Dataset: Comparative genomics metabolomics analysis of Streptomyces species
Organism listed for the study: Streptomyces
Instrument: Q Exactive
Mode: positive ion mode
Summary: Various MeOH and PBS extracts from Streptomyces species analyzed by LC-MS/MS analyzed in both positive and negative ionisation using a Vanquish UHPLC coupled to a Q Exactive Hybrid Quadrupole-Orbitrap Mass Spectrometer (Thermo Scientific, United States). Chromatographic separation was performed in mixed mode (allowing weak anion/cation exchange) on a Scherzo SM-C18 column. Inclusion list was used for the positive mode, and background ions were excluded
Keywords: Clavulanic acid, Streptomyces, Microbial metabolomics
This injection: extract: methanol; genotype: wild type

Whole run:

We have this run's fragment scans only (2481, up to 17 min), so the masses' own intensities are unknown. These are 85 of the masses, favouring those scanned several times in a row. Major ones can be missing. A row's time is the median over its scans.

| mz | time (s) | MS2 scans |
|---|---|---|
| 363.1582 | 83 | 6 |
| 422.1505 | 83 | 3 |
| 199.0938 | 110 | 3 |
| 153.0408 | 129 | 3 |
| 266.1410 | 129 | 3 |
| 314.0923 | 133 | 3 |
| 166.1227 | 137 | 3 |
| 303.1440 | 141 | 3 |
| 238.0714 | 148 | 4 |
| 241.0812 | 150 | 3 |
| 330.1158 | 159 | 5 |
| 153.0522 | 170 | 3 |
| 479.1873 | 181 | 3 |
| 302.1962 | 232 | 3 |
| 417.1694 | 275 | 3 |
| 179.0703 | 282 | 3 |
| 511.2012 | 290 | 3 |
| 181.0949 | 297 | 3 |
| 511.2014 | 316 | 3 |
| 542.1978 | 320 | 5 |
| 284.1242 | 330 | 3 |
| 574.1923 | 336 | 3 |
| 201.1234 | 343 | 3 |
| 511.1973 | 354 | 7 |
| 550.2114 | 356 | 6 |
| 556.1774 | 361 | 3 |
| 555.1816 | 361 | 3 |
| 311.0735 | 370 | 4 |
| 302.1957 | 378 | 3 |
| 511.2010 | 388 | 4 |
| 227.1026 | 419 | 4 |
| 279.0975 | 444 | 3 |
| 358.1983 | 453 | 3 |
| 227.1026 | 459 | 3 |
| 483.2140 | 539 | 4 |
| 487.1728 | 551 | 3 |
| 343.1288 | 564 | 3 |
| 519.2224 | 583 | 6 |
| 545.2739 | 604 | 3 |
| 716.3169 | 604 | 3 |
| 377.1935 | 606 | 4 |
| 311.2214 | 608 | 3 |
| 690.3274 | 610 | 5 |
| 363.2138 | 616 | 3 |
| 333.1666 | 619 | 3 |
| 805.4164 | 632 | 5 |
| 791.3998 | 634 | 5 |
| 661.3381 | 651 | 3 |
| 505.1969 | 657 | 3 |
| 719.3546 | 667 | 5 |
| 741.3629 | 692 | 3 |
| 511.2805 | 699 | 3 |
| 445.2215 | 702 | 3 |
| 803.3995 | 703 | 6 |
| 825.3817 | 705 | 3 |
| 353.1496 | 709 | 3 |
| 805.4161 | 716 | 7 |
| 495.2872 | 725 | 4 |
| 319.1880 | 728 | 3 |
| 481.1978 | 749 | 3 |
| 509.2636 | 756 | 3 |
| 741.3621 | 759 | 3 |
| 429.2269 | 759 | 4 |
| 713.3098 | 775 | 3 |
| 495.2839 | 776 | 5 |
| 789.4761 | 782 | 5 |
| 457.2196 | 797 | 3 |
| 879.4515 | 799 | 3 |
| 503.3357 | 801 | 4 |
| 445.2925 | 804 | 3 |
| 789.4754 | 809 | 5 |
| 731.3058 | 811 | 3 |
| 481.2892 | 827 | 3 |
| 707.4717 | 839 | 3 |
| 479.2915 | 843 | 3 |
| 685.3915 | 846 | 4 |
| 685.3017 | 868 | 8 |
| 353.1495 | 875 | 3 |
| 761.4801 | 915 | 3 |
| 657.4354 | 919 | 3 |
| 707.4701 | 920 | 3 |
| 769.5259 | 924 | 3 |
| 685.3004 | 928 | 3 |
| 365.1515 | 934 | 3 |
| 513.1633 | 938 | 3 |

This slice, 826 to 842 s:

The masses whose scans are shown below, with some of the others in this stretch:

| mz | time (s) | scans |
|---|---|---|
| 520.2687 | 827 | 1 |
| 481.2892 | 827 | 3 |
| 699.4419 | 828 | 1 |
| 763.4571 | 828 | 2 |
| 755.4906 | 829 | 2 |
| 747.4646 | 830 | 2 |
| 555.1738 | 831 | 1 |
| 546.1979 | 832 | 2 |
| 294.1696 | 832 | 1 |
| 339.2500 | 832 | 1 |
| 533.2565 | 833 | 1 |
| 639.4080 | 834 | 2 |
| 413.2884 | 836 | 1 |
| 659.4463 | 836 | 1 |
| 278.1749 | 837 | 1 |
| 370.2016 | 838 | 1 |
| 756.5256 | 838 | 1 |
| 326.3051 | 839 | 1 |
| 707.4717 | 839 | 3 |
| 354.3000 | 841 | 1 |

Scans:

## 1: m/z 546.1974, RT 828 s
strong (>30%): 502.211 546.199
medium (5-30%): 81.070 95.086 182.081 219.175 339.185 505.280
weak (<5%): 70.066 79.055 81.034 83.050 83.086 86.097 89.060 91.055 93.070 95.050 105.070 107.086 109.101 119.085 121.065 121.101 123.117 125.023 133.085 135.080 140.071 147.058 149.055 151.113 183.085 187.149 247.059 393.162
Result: Small ions: 140.071 C7H10NO2+, 135.080 C9H11O+, 125.023 C6H5O3+, 123.117 C9H15+, 121.101 C9H13+, 121.065 C8H9O+, 119.085 C9H11+, 109.101 C8H13+, 107.086 C8H11+, 105.070 C8H9+, 95.086 C7H11+, 95.050 C6H7O+, 93.070 C7H9+, 91.055 C7H7+, 89.060 C4H9O2+, 83.086 C6H11+, 83.050 C5H7O+, 81.070 C6H9+, 81.034 C5H5O+, 79.055 C6H7+, 70.066 C4H8N+. Formula: undetermined. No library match.

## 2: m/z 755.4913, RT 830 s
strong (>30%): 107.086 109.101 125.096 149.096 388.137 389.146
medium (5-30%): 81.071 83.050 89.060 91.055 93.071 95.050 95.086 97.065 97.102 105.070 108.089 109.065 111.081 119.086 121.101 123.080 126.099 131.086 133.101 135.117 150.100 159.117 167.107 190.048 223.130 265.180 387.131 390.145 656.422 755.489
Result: Small ions: 159.117 C12H15+, 149.096 C10H13O+, 135.117 C10H15+, 133.101 C10H13+, 131.086 C10H11+, 125.096 C8H13O+, 123.080 C8H11O+, 121.101 C9H13+, 119.086 C9H11+, 111.081 C7H11O+, 109.101 C8H13+, 109.065 C7H9O+, 107.086 C8H11+, 105.070 C8H9+, 97.102 C7H13+, 97.065 C6H9O+, 95.086 C7H11+, 95.050 C6H7O+, 83.050 C5H7O+. Formula: undetermined. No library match.

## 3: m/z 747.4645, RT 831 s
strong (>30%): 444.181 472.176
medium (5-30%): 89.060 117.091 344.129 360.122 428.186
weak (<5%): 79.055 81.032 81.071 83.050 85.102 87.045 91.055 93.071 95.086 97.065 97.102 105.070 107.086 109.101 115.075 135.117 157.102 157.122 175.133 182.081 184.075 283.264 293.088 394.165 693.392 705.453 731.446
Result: Ion formula C40H68NaO11+; adduct and structure open. Another ion of the same compound would help confirm this. Some main peaks are unassigned, so the spectrum may be mixed.

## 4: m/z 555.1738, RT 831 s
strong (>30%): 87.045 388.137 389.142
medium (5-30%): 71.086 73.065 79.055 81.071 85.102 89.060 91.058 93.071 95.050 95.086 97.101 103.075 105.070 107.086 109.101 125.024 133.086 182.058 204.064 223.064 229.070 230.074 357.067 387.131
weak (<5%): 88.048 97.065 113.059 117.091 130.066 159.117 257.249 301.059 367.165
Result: Reads as siloxane background ion. A better scan would help confirm this. Confidence 0.83.

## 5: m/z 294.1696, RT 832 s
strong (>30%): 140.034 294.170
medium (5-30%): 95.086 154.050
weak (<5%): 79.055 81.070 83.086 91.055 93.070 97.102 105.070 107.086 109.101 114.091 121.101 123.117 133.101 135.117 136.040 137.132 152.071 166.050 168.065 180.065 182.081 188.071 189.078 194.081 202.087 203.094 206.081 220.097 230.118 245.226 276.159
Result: Ion formula C16H24NO4+; adduct and structure open. Confidence 1.00.
Peak formulas, by exact mass:
  81.070 C6H9+
  83.086 C6H11+
  93.070 C7H9+
  95.086 C7H11+
  109.101 C8H13+
  123.117 C9H15+
  137.132 C10H17+
  140.034 C6H6NO3+
  154.050 C7H8NO3+
  168.065 C8H10NO3+
  180.065 C9H10NO3+
  182.081 C9H12NO3+
  194.081 C10H12NO3+
  206.081 C11H12NO3+
  220.097 C12H14NO3+
  276.159 C16H22NO3+
  294.170 C16H24NO4+ precursor

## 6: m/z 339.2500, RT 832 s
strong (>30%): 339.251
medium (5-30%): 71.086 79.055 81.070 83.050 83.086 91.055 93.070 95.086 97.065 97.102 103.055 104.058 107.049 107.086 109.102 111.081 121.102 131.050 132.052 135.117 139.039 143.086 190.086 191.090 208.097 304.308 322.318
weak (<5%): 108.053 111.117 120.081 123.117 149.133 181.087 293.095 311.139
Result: Small ions: 139.039 C7H7O3+, 135.117 C10H15+, 123.117 C9H15+, 121.102 C9H13+, 120.081 C8H10N+, 111.117 C8H15+, 111.081 C7H11O+, 109.102 C8H13+, 107.086 C8H11+, 107.049 C7H7O+, 103.055 C8H7+, 97.102 C7H13+, 95.086 C7H11+, 93.070 C7H9+, 91.055 C7H7+, 83.086 C6H11+, 81.070 C6H9+, 79.055 C6H7+. Possible markers: 120.081 (phenylalanine immonium), 91.055 (benzyl or tropylium). Formula: undetermined. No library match.

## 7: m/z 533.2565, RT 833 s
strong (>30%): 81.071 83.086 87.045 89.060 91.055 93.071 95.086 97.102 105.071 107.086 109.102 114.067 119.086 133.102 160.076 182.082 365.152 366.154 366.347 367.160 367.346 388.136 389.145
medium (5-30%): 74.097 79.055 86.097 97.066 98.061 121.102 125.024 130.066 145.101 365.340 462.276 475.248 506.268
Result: Small ions: 145.101 C11H13+, 125.024 C6H5O3+, 121.102 C9H13+, 119.086 C9H11+, 114.067 C4H8N3O+, 107.086 C8H11+, 98.061 C5H8NO+, 87.045 C4H7O2+. Formula: undetermined. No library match.

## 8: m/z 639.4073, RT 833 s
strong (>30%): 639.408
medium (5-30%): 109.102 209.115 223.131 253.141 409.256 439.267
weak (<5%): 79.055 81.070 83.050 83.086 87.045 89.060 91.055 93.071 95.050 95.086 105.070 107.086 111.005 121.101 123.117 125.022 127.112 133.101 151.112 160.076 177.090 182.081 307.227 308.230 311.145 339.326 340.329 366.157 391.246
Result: Best ion formula, uncertain: C33H60NaO10+. This spectrum alone may not be enough to confirm it. Confidence 0.52.
Peak formulas, by exact mass:
  79.055 C6H7+
  81.070 C6H9+
  83.050 C5H7O+
  83.086 C6H11+
  87.045 C4H7O2+
  89.060 C4H9O2+
  91.055 C7H7+
  93.071 C7H9+
  95.050 C6H7O+
  95.086 C7H11+
  105.070 C8H9+
  107.086 C8H11+
  109.102 C8H13+
  111.005 C3H4NaO3+
  121.101 C9H13+
  123.117 C9H15+
  125.022 C4H6NaO3+
  127.112 C8H15O+
  133.101 C10H13+
  151.112 C10H15O+
  177.090 C9H14NaO2+
  209.115 C10H18NaO3+
  223.131 C11H20NaO3+
  253.141 C12H22NaO4+
  307.227 C19H31O3+
  339.326 C22H43O2+
  391.246 C21H36NaO5+
  409.256 C21H38NaO6+
  439.267 C22H40NaO7+
  639.408 C33H60NaO10+ precursor

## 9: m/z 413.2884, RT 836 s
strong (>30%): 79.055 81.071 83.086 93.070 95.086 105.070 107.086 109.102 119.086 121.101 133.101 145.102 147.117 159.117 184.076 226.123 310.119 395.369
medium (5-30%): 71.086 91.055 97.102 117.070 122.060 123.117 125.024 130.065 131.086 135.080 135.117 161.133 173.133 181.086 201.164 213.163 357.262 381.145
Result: Small ions: 173.133 C13H17+, 161.133 C12H17+, 159.117 C12H15+, 147.117 C11H15+, 145.102 C11H13+, 135.117 C10H15+, 135.080 C9H11O+, 133.101 C10H13+, 131.086 C10H11+, 130.065 C9H8N+, 125.024 C6H5O3+, 123.117 C9H15+, 122.060 C7H8NO+, 121.101 C9H13+, 119.086 C9H11+, 117.070 C9H9+, 109.102 C8H13+, 107.086 C8H11+, 105.070 C8H9+, 97.102 C7H13+, 95.086 C7H11+, 93.070 C7H9+, 91.055 C7H7+, 83.086 C6H11+. Possible markers: 130.065 (indole methylene), 91.055 (benzyl or tropylium). Formula: undetermined. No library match.

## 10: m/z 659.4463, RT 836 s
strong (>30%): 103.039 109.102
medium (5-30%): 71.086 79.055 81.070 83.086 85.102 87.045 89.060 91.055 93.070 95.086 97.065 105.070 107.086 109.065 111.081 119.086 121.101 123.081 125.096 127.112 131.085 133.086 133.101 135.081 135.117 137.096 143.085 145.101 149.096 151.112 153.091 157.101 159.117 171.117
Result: Candidate ion formulas, none certain: C46H59O3+ 0.66. Top candidate: [M+H]+ of C46H58O3. Assuming C46H59O3+: assigned ions: 171.117 C13H15+, 159.117 C12H15+, 157.101 C12H13+, 153.091 C9H13O2+, 151.112 C10H15O+, 149.096 C10H13O+, 145.101 C11H13+, 143.085 C11H11+, 137.096 C9H13O+, 135.117 C10H15+, 135.081 C9H11O+, 133.101 C10H13+, 131.085 C10H11+, 127.112 C8H15O+, 125.096 C8H13O+, 123.081 C8H11O+, 121.101 C9H13+, 119.086 C9H11+, 111.081 C7H11O+, 109.102 C8H13+, 109.065 C7H9O+, 107.086 C8H11+, 105.070 C8H9+, 103.039 C4H7O3+, 97.065 C6H9O+, 95.086 C7H11+, 93.070 C7H9+, 91.055 C7H7+, 87.045 C4H7O2+, 85.102 C6H13+, 83.086 C6H11+, 81.070 C6H9+, 79.055 C6H7+, 71.086 C5H11+. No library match.

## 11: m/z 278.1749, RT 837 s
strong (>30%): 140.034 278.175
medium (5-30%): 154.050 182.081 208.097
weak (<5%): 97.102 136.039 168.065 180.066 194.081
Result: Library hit: 2-hydroxy-6,6a,8,10-tetramethyl-6,7,8,9,10,10a-hexahydroisochromeno[4,3-c]pyridin-1-one; C16H23NO3; [M+H]+; CC1CC(C)C2c3c(ccn(O)c3=O)OC(C)C2(C)C1.
Peak formulas, by exact mass:
  136.039 C7H6NO2+
  140.034 C6H6NO3+
  154.050 C7H8NO3+
  168.065 C8H10NO3+
  180.066 C9H10NO3+
  182.081 C9H12NO3+
  194.081 C10H12NO3+
  208.097 C11H14NO3+
  278.175 C16H24NO3+ precursor

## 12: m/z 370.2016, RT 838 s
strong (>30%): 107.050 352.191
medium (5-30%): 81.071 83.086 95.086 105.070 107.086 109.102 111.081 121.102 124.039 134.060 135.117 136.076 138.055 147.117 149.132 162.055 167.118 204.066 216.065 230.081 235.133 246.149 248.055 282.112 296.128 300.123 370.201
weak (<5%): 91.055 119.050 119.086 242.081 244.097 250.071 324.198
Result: Ion formula C22H28NO4+; adduct and structure open. Confidence 1.00.
Peak formulas, by exact mass:
  81.071 C6H9+
  83.086 C6H11+
  91.055 C7H7+
  95.086 C7H11+
  105.070 C8H9+
  107.050 C7H7O+
  107.086 C8H11+
  109.102 C8H13+
  111.081 C7H11O+
  119.050 C8H7O+
  119.086 C9H11+
  121.102 C9H13+
  124.039 C6H6NO2+
  134.060 C8H8NO+
  135.117 C10H15+
  136.076 C8H10NO+
  138.055 C7H8NO2+
  147.117 C11H15+
  149.132 C11H17+
  162.055 C9H8NO2+
  204.066 C11H10NO3+
  216.065 C12H10NO3+
  230.081 C13H12NO3+
  235.133 C14H19O3+
  242.081 C14H12NO3+
  244.097 C14H14NO3+
  246.149 C15H20NO2+
  282.112 C17H16NO3+
  296.128 C18H18NO3+
  300.123 C17H18NO4+
  352.191 C22H26NO3+
  370.201 C22H28NO4+ precursor

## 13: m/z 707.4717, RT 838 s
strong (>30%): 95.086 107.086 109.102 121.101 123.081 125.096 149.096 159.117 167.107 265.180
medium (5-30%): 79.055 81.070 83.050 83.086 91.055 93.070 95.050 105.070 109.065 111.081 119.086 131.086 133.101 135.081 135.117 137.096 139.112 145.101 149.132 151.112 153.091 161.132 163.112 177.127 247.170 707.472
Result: Ion formula C40H67O10+; adduct and structure open. Confidence 0.93.
Peak formulas, by exact mass:
  79.055 C6H7+
  81.070 C6H9+
  83.050 C5H7O+
  83.086 C6H11+
  91.055 C7H7+
  93.070 C7H9+
  95.050 C6H7O+
  95.086 C7H11+
  105.070 C8H9+
  107.086 C8H11+
  109.065 C7H9O+
  109.102 C8H13+
  111.081 C7H11O+
  119.086 C9H11+
  121.101 C9H13+
  123.081 C8H11O+
  125.096 C8H13O+
  131.086 C10H11+
  133.101 C10H13+
  135.081 C9H11O+
  135.117 C10H15+
  137.096 C9H13O+
  139.112 C9H15O+
  145.101 C11H13+
  149.096 C10H13O+
  149.132 C11H17+
  151.112 C10H15O+
  153.091 C9H13O2+
  159.117 C12H15+
  161.132 C12H17+
  163.112 C11H15O+
  167.107 C10H15O2+
  177.127 C12H17O+
  247.170 C16H23O2+
  265.180 C16H25O3+
  707.472 C40H67O10+ precursor

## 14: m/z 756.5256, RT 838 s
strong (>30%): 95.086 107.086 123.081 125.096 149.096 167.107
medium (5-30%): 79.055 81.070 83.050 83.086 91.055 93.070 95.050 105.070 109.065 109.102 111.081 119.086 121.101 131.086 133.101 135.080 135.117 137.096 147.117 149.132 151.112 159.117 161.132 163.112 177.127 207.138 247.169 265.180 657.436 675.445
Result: [M+NH4]+ of C41H70O11; a weak lead is COCC1(O)OC(C2CC(C)C(C3(C)CCC(C4(C)CC(C)C5(OC(CC6CCC(C)C(C(C)C(=O)O)O6)CC(OC)C5C)O4)O3)O2)C(C)CC1C or something close to it. Confidence 0.52.
Peak formulas, by exact mass:
  79.055 C6H7+
  81.070 C6H9+
  83.050 C5H7O+
  83.086 C6H11+
  91.055 C7H7+
  93.070 C7H9+
  95.050 C6H7O+
  95.086 C7H11+
  105.070 C8H9+
  107.086 C8H11+
  109.065 C7H9O+
  109.102 C8H13+
  111.081 C7H11O+
  119.086 C9H11+
  121.101 C9H13+
  123.081 C8H11O+
  125.096 C8H13O+
  131.086 C10H11+
  133.101 C10H13+
  135.080 C9H11O+
  135.117 C10H15+
  137.096 C9H13O+
  147.117 C11H15+
  149.096 C10H13O+
  149.132 C11H17+
  151.112 C10H15O+
  159.117 C12H15+
  161.132 C12H17+
  163.112 C11H15O+
  167.107 C10H15O2+
  177.127 C12H17O+
  207.138 C13H19O2+
  247.169 C16H23O2+
  265.180 C16H25O3+
  657.436 C39H61O8+

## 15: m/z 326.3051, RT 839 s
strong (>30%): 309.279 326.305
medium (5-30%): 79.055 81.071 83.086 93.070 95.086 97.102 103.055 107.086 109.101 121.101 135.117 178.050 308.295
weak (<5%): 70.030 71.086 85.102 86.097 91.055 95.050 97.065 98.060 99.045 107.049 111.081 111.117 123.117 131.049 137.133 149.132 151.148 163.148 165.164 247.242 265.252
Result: Tentatively the lipid NAE 18:1 (C20H39NO2, [M+H]+). Confidence 0.52.
Peak formulas, by exact mass:
  71.086 C5H11+
  79.055 C6H7+
  81.071 C6H9+
  83.086 C6H11+
  85.102 C6H13+
  91.055 C7H7+
  93.070 C7H9+
  95.050 C6H7O+
  95.086 C7H11+
  97.065 C6H9O+
  97.102 C7H13+
  99.045 C5H7O2+
  103.055 C8H7+
  107.049 C7H7O+
  107.086 C8H11+
  109.101 C8H13+
  111.081 C7H11O+
  111.117 C8H15+
  121.101 C9H13+
  123.117 C9H15+
  135.117 C10H15+
  149.132 C11H17+
  247.242 C18H31+
  265.252 C18H33O+
  308.295 C20H38NO+
  309.279 C20H37O2+
  326.305 C20H40NO2+ precursor

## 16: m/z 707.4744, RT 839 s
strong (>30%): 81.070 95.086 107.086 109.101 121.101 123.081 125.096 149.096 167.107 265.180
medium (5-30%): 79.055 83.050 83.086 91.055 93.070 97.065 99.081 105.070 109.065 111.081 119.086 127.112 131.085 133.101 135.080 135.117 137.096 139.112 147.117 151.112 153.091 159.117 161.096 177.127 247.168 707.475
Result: Ion formula C40H67O10+; adduct and structure open. Confidence 0.93.
Peak formulas, by exact mass:
  79.055 C6H7+
  81.070 C6H9+
  83.050 C5H7O+
  83.086 C6H11+
  91.055 C7H7+
  93.070 C7H9+
  95.086 C7H11+
  97.065 C6H9O+
  99.081 C6H11O+
  105.070 C8H9+
  107.086 C8H11+
  109.065 C7H9O+
  109.101 C8H13+
  111.081 C7H11O+
  119.086 C9H11+
  121.101 C9H13+
  123.081 C8H11O+
  125.096 C8H13O+
  127.112 C8H15O+
  131.085 C10H11+
  133.101 C10H13+
  135.080 C9H11O+
  135.117 C10H15+
  137.096 C9H13O+
  139.112 C9H15O+
  147.117 C11H15+
  149.096 C10H13O+
  151.112 C10H15O+
  153.091 C9H13O2+
  159.117 C12H15+
  161.096 C11H13O+
  167.107 C10H15O2+
  177.127 C12H17O+
  265.180 C16H25O3+
  707.475 C40H67O10+ precursor

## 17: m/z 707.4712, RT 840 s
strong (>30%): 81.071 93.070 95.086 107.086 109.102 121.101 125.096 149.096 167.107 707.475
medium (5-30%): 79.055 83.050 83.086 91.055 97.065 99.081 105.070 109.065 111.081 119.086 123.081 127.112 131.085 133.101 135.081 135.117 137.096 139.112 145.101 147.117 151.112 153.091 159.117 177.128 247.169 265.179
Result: Ion formula C40H67O10+; adduct and structure open. Confidence 0.93.
Peak formulas, by exact mass:
  79.055 C6H7+
  81.071 C6H9+
  83.050 C5H7O+
  83.086 C6H11+
  91.055 C7H7+
  93.070 C7H9+
  95.086 C7H11+
  97.065 C6H9O+
  99.081 C6H11O+
  105.070 C8H9+
  107.086 C8H11+
  109.065 C7H9O+
  109.102 C8H13+
  111.081 C7H11O+
  119.086 C9H11+
  121.101 C9H13+
  123.081 C8H11O+
  125.096 C8H13O+
  127.112 C8H15O+
  131.085 C10H11+
  133.101 C10H13+
  135.081 C9H11O+
  135.117 C10H15+
  137.096 C9H13O+
  139.112 C9H15O+
  145.101 C11H13+
  147.117 C11H15+
  149.096 C10H13O+
  151.112 C10H15O+
  153.091 C9H13O2+
  159.117 C12H15+
  167.107 C10H15O2+
  177.128 C12H17O+
  247.169 C16H23O2+
  265.179 C16H25O3+
  707.475 C40H67O10+ precursor

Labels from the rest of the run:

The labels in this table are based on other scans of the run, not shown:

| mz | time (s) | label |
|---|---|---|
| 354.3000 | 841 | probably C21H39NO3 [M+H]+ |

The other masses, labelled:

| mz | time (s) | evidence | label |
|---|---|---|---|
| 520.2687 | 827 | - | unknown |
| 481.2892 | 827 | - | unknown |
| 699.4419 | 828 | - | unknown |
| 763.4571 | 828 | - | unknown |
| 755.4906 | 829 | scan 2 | unknown |
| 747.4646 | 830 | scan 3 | probably C40H68NaO11+ (the spectrum may be mixed) |
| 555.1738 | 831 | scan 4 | probably a siloxane background ion |
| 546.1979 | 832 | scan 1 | unknown |
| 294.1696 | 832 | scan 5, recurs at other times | C16H24NO4+ (perhaps background, or a peak's tail) |
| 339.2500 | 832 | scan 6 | unknown |
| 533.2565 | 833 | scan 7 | unknown |
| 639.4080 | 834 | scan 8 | tentatively C33H60NaO10+ |
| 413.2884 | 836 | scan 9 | unknown |
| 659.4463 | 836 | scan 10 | unknown |
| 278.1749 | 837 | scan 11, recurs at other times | putatively 2-hydroxy-6,6a,8,10-tetramethyl-6,7,8,9,10,10a-hexahydroisochromeno[4,3-c]pyridin-1-one, C16H23NO3 [M+H]+ (perhaps background, or a peak's tail) |
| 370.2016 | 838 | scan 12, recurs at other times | C22H28NO4+ (perhaps background, or a peak's tail) |
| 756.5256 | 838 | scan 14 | tentatively COCC1(O)OC(C2CC(C)C(C3(C)CCC(C4(C)CC(C)C5(OC(CC6CCC(C)C(C(C)C(=O)O)O6)CC(OC)C5C)O4)O3)O2)C(C)CC1C or an isomer, C41H70O11 [M+NH4]+ |
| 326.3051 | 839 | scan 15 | tentatively NAE 18:1, C20H39NO2 [M+H]+ |
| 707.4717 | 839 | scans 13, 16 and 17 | C40H67O10+ |